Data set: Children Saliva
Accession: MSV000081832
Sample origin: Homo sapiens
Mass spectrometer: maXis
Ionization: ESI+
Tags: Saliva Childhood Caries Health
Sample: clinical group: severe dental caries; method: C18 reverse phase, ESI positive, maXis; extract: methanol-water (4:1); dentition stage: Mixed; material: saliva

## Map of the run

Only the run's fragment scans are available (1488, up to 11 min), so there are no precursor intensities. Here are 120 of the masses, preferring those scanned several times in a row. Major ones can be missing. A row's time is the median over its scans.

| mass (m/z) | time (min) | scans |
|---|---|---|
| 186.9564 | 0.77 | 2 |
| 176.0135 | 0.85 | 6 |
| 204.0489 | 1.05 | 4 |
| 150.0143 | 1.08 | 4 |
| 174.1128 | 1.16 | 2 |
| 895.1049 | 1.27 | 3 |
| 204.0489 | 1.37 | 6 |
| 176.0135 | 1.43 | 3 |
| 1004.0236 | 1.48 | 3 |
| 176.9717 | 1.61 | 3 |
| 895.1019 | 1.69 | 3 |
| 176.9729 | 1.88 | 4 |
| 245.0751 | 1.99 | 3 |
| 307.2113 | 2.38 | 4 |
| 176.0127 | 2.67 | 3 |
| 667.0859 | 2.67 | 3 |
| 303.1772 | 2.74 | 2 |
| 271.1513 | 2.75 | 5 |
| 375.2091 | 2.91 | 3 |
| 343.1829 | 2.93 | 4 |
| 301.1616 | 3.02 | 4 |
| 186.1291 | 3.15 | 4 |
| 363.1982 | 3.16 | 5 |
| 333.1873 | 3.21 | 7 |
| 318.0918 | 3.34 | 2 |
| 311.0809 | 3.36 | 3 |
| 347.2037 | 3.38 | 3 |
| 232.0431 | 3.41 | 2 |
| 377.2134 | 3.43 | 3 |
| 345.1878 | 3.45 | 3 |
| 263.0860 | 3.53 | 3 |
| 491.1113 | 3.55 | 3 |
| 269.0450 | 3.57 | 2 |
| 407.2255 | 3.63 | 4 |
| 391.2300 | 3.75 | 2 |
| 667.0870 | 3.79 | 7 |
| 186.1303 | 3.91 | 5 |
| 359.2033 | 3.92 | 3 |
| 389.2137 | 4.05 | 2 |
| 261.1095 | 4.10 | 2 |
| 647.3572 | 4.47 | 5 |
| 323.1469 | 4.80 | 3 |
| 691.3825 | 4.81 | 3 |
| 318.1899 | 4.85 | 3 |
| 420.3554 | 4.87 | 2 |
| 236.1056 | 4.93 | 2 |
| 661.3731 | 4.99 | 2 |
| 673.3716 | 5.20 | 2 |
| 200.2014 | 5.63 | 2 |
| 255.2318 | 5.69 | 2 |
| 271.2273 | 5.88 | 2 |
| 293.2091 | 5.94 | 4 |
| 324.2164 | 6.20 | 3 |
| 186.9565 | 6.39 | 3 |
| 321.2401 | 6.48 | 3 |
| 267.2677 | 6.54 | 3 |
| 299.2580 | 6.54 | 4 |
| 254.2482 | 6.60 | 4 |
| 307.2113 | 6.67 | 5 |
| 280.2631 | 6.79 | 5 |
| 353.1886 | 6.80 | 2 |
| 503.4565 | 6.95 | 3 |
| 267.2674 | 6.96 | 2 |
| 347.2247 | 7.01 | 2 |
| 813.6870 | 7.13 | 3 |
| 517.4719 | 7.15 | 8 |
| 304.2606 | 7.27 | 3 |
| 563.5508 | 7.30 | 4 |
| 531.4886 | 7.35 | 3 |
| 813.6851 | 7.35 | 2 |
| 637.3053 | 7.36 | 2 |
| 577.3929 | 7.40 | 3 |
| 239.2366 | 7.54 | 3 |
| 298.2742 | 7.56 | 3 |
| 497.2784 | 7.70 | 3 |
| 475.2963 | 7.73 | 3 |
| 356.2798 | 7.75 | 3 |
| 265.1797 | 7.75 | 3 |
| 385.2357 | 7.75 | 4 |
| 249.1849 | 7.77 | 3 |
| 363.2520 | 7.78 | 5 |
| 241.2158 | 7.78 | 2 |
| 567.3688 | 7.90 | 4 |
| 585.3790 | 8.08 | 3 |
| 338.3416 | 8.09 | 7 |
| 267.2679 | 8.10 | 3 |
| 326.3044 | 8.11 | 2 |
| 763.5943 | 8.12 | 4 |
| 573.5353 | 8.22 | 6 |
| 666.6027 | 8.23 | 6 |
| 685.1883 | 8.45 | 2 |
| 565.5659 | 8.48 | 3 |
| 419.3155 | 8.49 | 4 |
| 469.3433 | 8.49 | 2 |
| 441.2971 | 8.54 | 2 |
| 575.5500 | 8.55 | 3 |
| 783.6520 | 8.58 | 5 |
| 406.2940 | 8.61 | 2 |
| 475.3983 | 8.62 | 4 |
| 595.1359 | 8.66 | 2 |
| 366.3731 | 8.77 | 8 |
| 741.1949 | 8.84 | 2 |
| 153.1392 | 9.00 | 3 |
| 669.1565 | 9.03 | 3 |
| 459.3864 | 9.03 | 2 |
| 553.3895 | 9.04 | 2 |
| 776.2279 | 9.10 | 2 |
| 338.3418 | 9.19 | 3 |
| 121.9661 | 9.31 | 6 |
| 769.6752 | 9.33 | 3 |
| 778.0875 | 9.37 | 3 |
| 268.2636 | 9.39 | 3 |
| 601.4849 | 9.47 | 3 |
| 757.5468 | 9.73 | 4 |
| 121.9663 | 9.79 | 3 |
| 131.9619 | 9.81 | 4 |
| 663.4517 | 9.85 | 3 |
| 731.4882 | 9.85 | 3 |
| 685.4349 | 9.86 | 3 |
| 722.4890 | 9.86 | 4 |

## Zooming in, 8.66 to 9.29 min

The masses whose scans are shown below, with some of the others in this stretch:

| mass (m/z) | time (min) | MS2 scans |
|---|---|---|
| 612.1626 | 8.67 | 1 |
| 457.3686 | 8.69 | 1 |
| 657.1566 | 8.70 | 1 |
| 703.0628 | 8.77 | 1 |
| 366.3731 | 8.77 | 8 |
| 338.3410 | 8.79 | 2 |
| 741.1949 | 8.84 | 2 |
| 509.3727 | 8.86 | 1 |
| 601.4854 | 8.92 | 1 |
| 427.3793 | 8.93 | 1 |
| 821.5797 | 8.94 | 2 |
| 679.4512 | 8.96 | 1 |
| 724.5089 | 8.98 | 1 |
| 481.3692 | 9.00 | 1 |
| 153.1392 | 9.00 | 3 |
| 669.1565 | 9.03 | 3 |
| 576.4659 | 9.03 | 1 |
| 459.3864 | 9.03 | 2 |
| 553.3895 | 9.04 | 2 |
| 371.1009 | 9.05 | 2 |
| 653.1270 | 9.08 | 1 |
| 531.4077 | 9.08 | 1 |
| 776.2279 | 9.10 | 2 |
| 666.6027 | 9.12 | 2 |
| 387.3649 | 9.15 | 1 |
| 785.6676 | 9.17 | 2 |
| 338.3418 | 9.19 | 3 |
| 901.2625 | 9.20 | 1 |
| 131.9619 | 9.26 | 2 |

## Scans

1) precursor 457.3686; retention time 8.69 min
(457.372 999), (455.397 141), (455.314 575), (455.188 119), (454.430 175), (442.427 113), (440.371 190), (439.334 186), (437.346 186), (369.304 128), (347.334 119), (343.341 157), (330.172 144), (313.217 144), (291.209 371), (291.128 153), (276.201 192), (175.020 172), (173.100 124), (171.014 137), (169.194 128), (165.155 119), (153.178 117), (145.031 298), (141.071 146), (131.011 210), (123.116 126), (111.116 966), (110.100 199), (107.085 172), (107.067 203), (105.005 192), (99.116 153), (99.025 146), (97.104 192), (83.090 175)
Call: Low-mass fragments fit 169.194 C12H25+, 111.116 C8H15+, 99.116 C7H15+. Formula: undetermined. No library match.

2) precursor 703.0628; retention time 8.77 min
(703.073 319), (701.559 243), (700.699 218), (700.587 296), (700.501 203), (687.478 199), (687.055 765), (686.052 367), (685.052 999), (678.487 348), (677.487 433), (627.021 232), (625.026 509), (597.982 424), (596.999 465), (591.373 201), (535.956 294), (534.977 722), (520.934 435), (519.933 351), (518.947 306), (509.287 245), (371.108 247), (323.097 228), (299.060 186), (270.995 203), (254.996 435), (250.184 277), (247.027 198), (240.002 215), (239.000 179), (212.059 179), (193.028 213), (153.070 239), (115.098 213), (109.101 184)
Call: Neutral losses: H2O to 685.052. Low-mass fragments fit 109.101 C8H13+. Formula: undetermined. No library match.

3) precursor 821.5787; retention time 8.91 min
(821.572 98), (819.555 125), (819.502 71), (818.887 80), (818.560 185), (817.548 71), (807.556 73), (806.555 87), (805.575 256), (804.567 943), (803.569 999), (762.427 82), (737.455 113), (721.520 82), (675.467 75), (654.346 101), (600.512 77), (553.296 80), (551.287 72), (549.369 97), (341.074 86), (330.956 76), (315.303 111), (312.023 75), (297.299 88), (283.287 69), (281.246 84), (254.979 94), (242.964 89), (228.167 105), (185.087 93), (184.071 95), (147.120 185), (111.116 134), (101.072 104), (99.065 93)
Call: Neutral losses: H2O to 803.569. Low-mass fragments fit 111.116 C8H15+, 101.072 C4H9N2O+. Formula: undetermined. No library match.

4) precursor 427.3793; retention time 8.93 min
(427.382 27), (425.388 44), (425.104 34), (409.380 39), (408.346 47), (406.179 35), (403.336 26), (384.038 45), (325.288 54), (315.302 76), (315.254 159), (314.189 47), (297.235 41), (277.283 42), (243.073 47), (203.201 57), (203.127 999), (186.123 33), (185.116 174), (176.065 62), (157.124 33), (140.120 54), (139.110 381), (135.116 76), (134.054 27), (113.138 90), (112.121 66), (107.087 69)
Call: Likely formula C26H50O4 ([M+H]+, ion C26H51O4+). Likely class: Fatty Acyls.
Peaks: 185.116 C10H17O3+ | 203.127 C10H19O4+ | 203.201 C12H27O2+ | 315.254 C18H35O4+ | 315.302 C23H39+ | 325.288 C24H37+ | 427.382 C26H51O4+ precursor
Candidates for C26H50O4 [M+H]+, with the chance of each: Dioctyl sebacate, CCCCCCCCOC(=O)CCCCCCCCC(=O)OCCCCCCCC 0.09 | bis (2ethylhexyl) sebacate, CCCCC(CC)COC(=O)CCCCCCCCC(=O)OCC(CC)CCCC 0.03 | not listed 0.88

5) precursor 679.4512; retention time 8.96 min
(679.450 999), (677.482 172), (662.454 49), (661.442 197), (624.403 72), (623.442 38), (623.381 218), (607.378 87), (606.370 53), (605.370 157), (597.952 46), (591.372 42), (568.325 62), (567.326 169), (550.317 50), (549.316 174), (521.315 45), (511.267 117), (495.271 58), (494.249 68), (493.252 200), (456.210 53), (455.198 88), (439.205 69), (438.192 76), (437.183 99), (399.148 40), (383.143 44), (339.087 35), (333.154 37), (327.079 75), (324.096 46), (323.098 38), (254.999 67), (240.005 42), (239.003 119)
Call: Tentative composition C42H64O5P+. A better scan would help confirm this.

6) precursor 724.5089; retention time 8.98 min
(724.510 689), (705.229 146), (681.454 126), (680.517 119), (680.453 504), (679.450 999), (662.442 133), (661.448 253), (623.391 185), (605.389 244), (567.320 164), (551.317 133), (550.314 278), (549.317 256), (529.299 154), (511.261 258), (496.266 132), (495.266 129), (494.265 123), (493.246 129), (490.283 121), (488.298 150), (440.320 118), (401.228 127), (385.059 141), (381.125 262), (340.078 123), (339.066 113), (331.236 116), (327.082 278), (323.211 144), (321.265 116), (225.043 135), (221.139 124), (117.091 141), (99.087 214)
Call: Neutral losses: CO2 to 680.517, C2H7N to 679.450. Formula: undetermined. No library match.

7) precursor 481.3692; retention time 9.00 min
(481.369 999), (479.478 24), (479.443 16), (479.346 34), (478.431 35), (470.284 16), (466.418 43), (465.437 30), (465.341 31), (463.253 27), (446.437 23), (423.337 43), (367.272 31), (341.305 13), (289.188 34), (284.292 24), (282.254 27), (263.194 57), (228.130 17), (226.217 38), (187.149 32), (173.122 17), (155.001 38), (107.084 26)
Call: Tentative composition C27H54NaO3S+. Another ion of the same compound would help confirm this.

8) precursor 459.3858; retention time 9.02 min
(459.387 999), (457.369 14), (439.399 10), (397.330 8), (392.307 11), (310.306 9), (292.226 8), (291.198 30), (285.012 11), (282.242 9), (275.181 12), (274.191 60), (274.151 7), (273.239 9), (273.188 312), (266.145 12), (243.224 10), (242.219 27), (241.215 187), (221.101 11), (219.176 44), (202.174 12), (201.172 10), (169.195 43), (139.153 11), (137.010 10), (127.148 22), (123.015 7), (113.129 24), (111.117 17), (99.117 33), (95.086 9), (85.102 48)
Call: Tentative composition C27H55O3S+.
Peaks: 99.117 C7H15+ | 111.117 C8H15+ | 127.148 C9H19+ | 169.195 C12H25+ | 219.176 C12H27OS+ | 241.215 C15H29O2+ | 273.188 C15H29O2S+ | 291.198 C15H31O3S+ | 459.387 C27H55O3S+ precursor
Candidates for C27H54O3S [M+H]+, with the chance of each: CCCCCCCCCCCCOC(=O)CCS(=O)CCCCCCCCCCCC (in silico) 0.13 | not listed 0.87

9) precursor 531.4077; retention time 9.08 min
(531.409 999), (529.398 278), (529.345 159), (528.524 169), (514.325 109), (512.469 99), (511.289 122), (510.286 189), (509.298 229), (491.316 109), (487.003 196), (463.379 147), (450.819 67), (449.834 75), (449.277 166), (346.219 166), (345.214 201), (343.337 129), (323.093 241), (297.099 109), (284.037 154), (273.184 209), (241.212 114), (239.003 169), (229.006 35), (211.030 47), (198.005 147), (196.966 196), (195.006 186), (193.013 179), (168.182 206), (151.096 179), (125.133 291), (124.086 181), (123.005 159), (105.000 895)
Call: The ion is C30H59O5S+. A better scan would help confirm this.

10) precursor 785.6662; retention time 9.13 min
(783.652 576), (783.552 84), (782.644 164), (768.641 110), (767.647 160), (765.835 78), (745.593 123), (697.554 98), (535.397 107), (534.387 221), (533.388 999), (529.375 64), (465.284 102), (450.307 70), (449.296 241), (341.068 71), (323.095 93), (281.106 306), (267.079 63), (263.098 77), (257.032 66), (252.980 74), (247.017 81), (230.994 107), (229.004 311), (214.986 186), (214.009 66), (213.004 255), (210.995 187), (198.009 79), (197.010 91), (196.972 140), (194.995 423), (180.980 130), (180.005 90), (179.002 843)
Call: Tentative composition C50H89O6+. A better scan would help confirm this. Some main peaks are unassigned, so the spectrum may be mixed.

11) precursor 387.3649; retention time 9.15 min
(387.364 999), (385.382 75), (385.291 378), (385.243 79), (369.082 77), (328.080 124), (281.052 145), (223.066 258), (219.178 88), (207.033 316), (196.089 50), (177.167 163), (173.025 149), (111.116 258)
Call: Tentative composition C27H47O+. A better scan would help confirm this.

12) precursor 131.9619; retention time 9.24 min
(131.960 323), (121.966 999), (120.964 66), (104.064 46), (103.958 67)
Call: Likely inorganic or metal-containing ion. A better scan would help confirm this.

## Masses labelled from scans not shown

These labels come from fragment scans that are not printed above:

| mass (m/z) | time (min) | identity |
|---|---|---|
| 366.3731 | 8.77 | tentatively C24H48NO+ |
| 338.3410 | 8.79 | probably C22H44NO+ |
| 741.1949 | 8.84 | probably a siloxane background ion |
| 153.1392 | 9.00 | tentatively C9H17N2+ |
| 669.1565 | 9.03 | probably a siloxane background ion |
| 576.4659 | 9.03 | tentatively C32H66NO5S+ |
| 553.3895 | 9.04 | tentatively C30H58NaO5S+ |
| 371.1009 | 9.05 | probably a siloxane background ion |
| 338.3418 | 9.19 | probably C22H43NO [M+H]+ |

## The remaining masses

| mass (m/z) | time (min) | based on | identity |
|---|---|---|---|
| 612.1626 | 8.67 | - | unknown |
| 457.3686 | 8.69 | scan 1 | unknown |
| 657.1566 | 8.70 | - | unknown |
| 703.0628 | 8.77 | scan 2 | unknown |
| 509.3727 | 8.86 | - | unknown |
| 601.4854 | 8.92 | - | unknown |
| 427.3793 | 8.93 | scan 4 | probably C26H50O4 [M+H]+ |
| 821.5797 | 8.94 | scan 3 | unknown |
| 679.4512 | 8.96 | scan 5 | tentatively C42H64O5P+ |
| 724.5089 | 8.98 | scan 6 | unknown |
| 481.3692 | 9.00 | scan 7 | tentatively C27H54NaO3S+ |
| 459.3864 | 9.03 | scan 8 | tentatively C27H55O3S+ |
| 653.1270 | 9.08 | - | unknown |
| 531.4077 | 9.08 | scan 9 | probably C30H59O5S+ |
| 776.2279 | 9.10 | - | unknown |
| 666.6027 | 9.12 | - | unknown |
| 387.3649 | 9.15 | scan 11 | tentatively C27H47O+ |
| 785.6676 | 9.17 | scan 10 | tentatively C50H89O6+ (the spectrum may be mixed) |
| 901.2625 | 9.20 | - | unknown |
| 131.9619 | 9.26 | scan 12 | probably an inorganic or metal-containing ion |